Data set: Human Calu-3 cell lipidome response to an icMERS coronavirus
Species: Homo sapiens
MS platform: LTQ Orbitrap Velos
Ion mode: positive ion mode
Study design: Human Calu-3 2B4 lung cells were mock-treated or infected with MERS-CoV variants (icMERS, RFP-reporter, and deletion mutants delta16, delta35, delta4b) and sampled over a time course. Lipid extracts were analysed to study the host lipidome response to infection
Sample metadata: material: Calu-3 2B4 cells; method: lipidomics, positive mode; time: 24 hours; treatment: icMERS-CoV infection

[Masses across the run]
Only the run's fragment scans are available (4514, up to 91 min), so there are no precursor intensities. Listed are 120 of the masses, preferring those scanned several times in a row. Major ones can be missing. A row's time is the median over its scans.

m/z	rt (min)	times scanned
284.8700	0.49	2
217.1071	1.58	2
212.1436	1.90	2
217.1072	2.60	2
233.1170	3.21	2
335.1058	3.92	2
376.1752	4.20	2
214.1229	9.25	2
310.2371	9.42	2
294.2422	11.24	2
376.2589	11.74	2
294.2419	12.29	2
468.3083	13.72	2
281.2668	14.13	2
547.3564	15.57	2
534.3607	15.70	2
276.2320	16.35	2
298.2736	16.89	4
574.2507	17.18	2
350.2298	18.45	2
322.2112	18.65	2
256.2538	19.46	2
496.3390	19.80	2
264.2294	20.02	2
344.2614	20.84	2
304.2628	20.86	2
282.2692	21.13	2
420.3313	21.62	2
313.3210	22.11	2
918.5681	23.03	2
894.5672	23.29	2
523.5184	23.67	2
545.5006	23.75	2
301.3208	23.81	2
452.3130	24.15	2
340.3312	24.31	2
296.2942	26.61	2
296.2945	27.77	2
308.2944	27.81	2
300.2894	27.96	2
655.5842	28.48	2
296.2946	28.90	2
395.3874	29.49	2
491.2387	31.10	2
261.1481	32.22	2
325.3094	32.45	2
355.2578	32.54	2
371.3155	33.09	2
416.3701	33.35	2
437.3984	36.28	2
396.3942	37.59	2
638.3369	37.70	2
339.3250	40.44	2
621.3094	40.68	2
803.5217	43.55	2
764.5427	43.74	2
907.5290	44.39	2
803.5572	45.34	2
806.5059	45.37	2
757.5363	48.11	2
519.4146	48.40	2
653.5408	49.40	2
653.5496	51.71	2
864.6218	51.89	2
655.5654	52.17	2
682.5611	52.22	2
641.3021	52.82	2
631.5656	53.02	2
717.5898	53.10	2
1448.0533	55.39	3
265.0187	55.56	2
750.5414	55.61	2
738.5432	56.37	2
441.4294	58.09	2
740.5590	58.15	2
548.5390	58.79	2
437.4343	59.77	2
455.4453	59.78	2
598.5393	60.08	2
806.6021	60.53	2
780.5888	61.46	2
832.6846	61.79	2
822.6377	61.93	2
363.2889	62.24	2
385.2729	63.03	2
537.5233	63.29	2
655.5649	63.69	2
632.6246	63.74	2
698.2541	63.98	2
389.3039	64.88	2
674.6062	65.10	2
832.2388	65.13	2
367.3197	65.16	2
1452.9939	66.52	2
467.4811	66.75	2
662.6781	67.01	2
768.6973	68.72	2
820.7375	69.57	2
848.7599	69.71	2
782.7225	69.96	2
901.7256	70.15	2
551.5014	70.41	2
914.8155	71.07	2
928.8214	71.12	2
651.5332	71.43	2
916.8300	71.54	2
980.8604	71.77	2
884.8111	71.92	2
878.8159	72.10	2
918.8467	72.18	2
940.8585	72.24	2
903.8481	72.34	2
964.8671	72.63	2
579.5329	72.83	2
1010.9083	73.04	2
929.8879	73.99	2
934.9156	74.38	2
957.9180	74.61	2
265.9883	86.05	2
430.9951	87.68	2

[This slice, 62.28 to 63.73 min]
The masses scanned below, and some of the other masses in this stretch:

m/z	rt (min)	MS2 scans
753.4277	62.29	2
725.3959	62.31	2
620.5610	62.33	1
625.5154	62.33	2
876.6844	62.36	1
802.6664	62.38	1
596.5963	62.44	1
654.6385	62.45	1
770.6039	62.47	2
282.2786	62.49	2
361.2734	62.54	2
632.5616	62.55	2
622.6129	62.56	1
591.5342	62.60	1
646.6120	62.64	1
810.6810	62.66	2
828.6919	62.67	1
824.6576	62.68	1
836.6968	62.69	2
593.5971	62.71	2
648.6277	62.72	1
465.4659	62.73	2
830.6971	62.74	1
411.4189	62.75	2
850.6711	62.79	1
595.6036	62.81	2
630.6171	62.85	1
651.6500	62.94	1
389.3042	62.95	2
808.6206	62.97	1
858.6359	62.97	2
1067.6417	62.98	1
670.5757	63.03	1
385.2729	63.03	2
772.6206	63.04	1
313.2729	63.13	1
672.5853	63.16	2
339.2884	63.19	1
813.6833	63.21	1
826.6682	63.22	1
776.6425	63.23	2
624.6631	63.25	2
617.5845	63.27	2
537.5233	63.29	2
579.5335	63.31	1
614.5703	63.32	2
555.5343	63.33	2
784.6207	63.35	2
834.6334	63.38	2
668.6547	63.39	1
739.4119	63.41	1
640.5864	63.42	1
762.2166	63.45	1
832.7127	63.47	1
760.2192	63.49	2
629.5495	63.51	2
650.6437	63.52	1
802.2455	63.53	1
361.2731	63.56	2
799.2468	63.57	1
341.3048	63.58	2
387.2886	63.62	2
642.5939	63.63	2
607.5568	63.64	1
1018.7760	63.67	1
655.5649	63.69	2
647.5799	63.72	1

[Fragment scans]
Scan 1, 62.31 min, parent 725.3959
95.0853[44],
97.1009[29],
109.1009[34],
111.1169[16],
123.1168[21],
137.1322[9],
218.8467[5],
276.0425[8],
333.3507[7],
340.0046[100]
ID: Low-mass fragments fit 137.1322 C10H17+, 123.1168 C9H15+, 111.1169 C8H15+, 109.1009 C8H13+, 97.1009 C7H13+, 95.0853 C7H11+.

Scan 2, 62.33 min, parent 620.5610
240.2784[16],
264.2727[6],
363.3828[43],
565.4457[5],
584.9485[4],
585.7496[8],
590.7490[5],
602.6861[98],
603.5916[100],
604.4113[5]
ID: Tentative composition C39H74NO4+. This scan alone may not settle the call.

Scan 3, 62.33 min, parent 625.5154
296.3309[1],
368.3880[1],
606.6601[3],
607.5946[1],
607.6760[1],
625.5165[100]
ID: Tentative composition C39H70NaO4+. This ion alone may not settle the call.

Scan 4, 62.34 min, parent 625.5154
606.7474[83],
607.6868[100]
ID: Tentative composition C39H70NaO4+. This ion alone may not settle the call.

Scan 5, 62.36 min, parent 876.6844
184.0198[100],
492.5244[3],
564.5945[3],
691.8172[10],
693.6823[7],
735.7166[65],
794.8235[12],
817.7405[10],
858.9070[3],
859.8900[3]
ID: Tentative composition C52H95NO7P+. This scan alone may not settle the call. Some main peaks are unassigned, so the spectrum may be mixed.

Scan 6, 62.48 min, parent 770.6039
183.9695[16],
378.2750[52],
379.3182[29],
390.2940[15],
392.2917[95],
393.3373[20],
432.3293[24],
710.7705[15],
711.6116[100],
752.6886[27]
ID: Tentative composition C44H85NO7P+.

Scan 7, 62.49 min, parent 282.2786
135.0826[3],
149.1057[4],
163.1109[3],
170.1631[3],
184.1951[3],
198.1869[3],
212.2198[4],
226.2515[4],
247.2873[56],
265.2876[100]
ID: Ion formula C18H36NO+; adduct and structure open. This scan alone may not settle the call. Some main peaks are unassigned, so the spectrum may be mixed.

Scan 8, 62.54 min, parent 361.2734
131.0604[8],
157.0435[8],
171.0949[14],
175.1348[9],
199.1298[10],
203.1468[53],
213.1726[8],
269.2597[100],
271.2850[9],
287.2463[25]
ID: Tentative composition C23H37O3+. Some main peaks are unassigned, so the spectrum may be mixed.

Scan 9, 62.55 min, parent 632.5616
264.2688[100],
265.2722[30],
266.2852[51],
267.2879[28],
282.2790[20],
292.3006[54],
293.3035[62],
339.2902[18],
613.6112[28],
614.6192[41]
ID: Tentative composition C40H74NO4+. This ion alone may not settle the call.
Peak assignments: m/z 264.2688 C18H34N+; m/z 266.2852 C18H36N+; m/z 282.2790 C18H36NO+; m/z 292.3006 C20H38N+; m/z 339.2902 C21H39O3+

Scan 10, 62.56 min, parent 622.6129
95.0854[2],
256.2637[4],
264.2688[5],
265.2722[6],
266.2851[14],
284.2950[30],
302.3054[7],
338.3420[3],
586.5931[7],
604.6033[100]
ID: C40H80NO3+; most likely C40H79NO3 as [M+H]+. No structure assigned.
Peak assignments: m/z 264.2688 C18H34N+; m/z 266.2851 C18H36N+; m/z 284.2950 C18H38NO+; m/z 302.3054 C18H40NO2+; m/z 586.5931 C40H76NO+ (2 H2O lost); m/z 604.6033 C40H78NO2+ (H2O lost)

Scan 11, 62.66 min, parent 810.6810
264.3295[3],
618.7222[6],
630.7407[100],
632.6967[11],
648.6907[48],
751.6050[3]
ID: Tentative composition C48H92NO8+. Some main peaks are unassigned, so the spectrum may be mixed.

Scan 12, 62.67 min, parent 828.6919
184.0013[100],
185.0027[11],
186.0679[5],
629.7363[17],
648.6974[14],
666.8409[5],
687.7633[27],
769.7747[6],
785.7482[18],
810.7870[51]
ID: Tentative composition C48H94NO9+. This scan alone may not settle the call.

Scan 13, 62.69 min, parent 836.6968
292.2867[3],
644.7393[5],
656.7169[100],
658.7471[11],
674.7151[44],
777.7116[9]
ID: Tentatively the lipid HexCer 44:3;O2 (C50H93NO8, [M+H]+). This scan alone may not settle the call.
Peak assignments: m/z 674.7151 C46H92NO+

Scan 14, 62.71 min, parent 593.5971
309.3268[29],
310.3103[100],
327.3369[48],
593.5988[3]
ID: Likely CCCCCCCCCCCCCCCCCC(=O)NCCNC(=O)CCCCCCCCCCCCCCCCC or a close isomer (C38H76N2O2, [M+H]+).
Peak assignments: m/z 309.3268 C20H41N2+; m/z 310.3103 C20H40NO+; m/z 327.3369 C20H43N2O+; m/z 593.5988 precursor

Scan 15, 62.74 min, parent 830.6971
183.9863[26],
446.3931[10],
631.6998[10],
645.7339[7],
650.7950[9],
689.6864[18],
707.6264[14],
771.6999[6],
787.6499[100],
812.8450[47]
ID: Tentative composition C48H97NO7P+. This scan alone may not settle the call.

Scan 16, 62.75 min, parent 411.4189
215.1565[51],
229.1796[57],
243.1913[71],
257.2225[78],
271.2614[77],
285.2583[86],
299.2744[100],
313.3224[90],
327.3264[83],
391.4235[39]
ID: Tentative composition C27H55O2+. This scan alone may not settle the call. Some main peaks are unassigned, so the spectrum may be mixed.

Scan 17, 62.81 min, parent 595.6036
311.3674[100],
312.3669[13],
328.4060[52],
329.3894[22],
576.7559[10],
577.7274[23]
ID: Tentative composition C38H77N2O2+. The selected precursor is its M+2 isotope peak.

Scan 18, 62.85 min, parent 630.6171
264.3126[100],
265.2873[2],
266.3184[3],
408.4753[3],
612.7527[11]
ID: Ion formula C42H80NO2+; adduct and structure open. This scan alone may not settle the call. Some main peaks are unassigned, so the spectrum may be mixed.

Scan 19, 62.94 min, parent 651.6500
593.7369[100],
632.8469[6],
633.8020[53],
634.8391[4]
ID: Likely inorganic or metal-containing ion.

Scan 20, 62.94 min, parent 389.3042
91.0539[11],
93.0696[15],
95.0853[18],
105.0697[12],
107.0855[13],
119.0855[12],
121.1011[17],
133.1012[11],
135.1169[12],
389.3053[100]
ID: Ion formula C25H41O3+; adduct and structure open.
Peak assignments: m/z 91.0539 C7H7+; m/z 93.0696 C7H9+; m/z 95.0853 C7H11+; m/z 105.0697 C8H9+; m/z 107.0855 C8H11+; m/z 119.0855 C9H11+; m/z 121.1011 C9H13+; m/z 133.1012 C10H13+; m/z 135.1169 C10H15+; m/z 389.3053 precursor

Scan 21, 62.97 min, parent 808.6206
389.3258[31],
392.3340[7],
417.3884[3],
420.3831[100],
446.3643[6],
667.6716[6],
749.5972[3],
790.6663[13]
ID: Tentative composition C47H87NO7P+.
Peak assignments: m/z 420.3831 C27H50NO2+; m/z 446.3643 C28H48NO3+

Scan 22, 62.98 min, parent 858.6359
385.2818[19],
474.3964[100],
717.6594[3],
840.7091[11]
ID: Ion formula C51H89NO7P+; adduct and structure open. Class: Glycerophospholipids. This scan alone may not settle the call.
Peak assignments: m/z 474.3964 C30H52NO3+

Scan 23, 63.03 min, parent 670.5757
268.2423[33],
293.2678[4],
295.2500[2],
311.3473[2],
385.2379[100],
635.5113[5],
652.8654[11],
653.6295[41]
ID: Tentative composition C43H76NO4+. This scan alone may not settle the call.

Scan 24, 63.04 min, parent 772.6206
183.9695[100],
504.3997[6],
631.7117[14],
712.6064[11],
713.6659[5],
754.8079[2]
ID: Tentative composition C44H87NO7P+. Some main peaks are unassigned, so the spectrum may be mixed.

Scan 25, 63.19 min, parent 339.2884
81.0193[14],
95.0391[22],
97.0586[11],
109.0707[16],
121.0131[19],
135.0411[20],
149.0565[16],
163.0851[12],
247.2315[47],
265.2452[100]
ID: Tentative composition C21H39O3+. This scan alone may not settle the call.

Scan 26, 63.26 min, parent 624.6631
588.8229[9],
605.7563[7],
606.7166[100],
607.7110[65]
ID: Tentative composition C41H86NO2+. This scan alone may not settle the call.

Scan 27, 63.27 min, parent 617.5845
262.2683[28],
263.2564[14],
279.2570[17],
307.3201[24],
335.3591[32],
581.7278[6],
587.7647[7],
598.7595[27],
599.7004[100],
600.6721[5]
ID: Tentative composition C41H77O3+. This scan alone may not settle the call. Some main peaks are unassigned, so the spectrum may be mixed.

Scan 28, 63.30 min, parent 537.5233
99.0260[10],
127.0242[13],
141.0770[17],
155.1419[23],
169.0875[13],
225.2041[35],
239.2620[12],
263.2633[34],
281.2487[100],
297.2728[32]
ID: Tentative composition C35H69O3+. This ion alone may not settle the call.

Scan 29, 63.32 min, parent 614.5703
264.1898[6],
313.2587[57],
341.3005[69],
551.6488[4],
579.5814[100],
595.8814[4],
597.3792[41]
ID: Tentative composition C37H76NO5+. This scan alone may not settle the call. Some main peaks are unassigned, so the spectrum may be mixed.

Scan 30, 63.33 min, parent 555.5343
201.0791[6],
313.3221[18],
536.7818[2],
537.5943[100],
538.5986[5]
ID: Tentative composition C35H71O4+. This scan alone may not settle the call. Some main peaks are unassigned, so the spectrum may be mixed.

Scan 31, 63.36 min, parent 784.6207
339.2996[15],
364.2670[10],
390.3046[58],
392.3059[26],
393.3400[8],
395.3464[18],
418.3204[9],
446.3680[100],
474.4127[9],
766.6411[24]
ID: Tentative composition C45H87NO7P+.

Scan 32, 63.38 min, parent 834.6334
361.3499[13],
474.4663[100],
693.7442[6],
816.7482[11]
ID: Ion formula C49H89NO7P+; adduct and structure open. Class: Glycerophospholipids. This scan alone may not settle the call.
Peak assignments: m/z 474.4663 C32H60NO+

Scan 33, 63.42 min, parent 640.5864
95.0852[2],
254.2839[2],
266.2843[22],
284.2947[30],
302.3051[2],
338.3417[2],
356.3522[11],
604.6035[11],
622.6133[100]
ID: Ion formula C39H78NO5+; adduct and structure open. Some main peaks are unassigned, so the spectrum may be mixed.

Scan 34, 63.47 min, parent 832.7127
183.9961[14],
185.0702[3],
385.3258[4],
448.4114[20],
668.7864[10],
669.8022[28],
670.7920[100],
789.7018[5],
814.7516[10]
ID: Tentative composition C48H96NO9+. The selected precursor is its M+2 isotope peak.

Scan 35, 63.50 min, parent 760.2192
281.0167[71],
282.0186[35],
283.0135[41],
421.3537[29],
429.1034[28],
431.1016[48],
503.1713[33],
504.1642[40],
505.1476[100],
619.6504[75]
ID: Likely siloxane background ion. This scan alone may not settle the call.

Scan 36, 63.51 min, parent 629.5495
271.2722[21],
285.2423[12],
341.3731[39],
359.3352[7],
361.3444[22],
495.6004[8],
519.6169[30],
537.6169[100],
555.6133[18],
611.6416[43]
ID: Tentative composition C41H73O4+. This scan alone may not settle the call. Some main peaks are unassigned, so the spectrum may be mixed.

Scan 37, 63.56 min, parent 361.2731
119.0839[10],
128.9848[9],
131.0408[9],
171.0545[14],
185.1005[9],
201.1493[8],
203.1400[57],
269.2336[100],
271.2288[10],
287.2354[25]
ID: Tentative composition C23H37O3+. Some main peaks are unassigned, so the spectrum may be mixed.

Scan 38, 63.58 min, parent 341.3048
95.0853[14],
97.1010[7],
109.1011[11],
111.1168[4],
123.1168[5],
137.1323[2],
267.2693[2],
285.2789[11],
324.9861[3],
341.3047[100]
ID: Tentatively the lipid MG 18:0 (C21H42O4, [M+H-H2O]+).
Peak assignments: m/z 95.0853 C7H11+; m/z 97.1010 C7H13+; m/z 109.1011 C8H13+; m/z 111.1168 C8H15+; m/z 123.1168 C9H15+; m/z 137.1323 C10H17+; m/z 267.2693 C18H35O+ (C3H6O2 lost); m/z 285.2789 C18H37O2+ (C3H4O lost); m/z 341.3047 precursor

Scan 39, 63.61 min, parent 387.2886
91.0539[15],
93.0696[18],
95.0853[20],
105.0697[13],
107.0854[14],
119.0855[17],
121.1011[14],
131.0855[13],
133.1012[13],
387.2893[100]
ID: Ion formula C25H39O3+; adduct and structure open.
Peak assignments: m/z 91.0539 C7H7+; m/z 93.0696 C7H9+; m/z 95.0853 C7H11+; m/z 105.0697 C8H9+; m/z 107.0854 C8H11+; m/z 119.0855 C9H11+; m/z 121.1011 C9H13+; m/z 131.0855 C10H11+; m/z 133.1012 C10H13+; m/z 387.2893 precursor

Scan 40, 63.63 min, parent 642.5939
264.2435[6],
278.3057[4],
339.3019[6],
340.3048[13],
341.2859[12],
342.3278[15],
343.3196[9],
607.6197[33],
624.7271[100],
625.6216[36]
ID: Tentative composition C39H78NO5+. The selected precursor is its M+2 isotope peak.

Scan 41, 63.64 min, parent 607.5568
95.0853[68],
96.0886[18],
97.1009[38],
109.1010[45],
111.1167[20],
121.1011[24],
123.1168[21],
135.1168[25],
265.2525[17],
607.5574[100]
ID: Tentative composition C39H73O4+.

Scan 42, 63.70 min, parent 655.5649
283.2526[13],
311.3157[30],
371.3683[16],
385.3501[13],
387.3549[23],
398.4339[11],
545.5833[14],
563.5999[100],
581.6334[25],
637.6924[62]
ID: Tentative composition C43H75O4+. This scan alone may not settle the call. Some main peaks are unassigned, so the spectrum may be mixed.

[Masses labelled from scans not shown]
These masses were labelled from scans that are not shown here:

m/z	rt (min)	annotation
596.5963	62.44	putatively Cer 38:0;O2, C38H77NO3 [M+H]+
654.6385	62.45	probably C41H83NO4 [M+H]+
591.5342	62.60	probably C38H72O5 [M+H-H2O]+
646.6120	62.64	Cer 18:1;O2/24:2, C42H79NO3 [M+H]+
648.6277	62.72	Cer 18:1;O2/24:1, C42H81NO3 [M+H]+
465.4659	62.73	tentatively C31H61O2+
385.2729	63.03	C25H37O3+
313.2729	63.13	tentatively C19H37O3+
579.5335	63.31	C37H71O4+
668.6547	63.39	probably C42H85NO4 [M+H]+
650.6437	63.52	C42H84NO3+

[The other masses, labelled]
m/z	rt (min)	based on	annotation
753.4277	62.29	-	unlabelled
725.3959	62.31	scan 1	unlabelled
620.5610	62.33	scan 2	tentatively C39H74NO4+
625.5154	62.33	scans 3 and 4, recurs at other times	tentatively C39H70NaO4+ (perhaps background, or a peak's tail)
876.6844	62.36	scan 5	tentatively C52H95NO7P+ (the spectrum may be mixed)
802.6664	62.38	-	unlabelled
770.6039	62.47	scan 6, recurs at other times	tentatively C44H85NO7P+ (perhaps background, or a peak's tail)
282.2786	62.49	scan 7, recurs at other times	probably C18H36NO+ (the spectrum may be mixed) (perhaps background, or a peak's tail)
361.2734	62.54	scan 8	tentatively C23H37O3+ (the spectrum may be mixed)
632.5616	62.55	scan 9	tentatively C40H74NO4+
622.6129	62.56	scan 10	probably C40H79NO3 [M+H]+
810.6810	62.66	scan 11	tentatively C48H92NO8+ (the spectrum may be mixed)
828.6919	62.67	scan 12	tentatively C48H94NO9+
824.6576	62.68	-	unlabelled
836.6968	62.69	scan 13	tentatively HexCer 44:3;O2, C50H93NO8 [M+H]+
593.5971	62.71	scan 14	likely CCCCCCCCCCCCCCCCCC(=O)NCCNC(=O)CCCCCCCCCCCCCCCCC or an isomer, C38H76N2O2 [M+H]+, usually a lab contaminant
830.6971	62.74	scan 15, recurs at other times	tentatively C48H97NO7P+ (perhaps background, or a peak's tail)
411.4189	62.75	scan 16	tentatively C27H55O2+ (the spectrum may be mixed)
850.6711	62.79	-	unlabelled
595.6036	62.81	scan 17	perhaps an isotope peak of C38H77N2O2+
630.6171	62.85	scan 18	probably C42H80NO2+ (the spectrum may be mixed)
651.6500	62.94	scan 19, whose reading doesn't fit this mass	unlabelled
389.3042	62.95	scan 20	C25H41O3+
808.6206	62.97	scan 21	tentatively C47H87NO7P+
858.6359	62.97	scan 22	probably C51H89NO7P+
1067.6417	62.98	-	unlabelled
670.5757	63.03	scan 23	tentatively C43H76NO4+
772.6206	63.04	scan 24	tentatively C44H87NO7P+ (the spectrum may be mixed)
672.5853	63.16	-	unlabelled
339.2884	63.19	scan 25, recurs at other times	tentatively C21H39O3+ (perhaps background, or a peak's tail)
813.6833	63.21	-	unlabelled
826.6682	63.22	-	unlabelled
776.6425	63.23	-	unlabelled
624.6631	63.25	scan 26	tentatively C41H86NO2+
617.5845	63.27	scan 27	tentatively C41H77O3+ (the spectrum may be mixed)
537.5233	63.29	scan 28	tentatively C35H69O3+
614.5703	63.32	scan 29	tentatively C37H76NO5+ (the spectrum may be mixed)
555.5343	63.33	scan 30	tentatively C35H71O4+ (the spectrum may be mixed)
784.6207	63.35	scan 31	tentatively C45H87NO7P+
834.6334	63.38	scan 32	probably C49H89NO7P+
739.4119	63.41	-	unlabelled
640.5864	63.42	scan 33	probably C39H78NO5+ (the spectrum may be mixed)
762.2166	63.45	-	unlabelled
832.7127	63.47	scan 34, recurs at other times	perhaps an isotope peak of C48H96NO9+ (perhaps background, or a peak's tail)
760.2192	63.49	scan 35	probably a siloxane background ion
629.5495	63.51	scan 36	tentatively C41H73O4+ (the spectrum may be mixed)
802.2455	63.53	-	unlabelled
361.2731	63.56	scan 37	tentatively C23H37O3+ (the spectrum may be mixed)
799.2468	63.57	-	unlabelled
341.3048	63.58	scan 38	tentatively MG 18:0, C21H42O4 [M+H-H2O]+
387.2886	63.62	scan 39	C25H39O3+
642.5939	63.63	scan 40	perhaps an isotope peak of C39H78NO5+
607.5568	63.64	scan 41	perhaps an isotope peak of C39H73O4+
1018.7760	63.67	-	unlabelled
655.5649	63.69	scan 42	tentatively C43H75O4+ (the spectrum may be mixed)
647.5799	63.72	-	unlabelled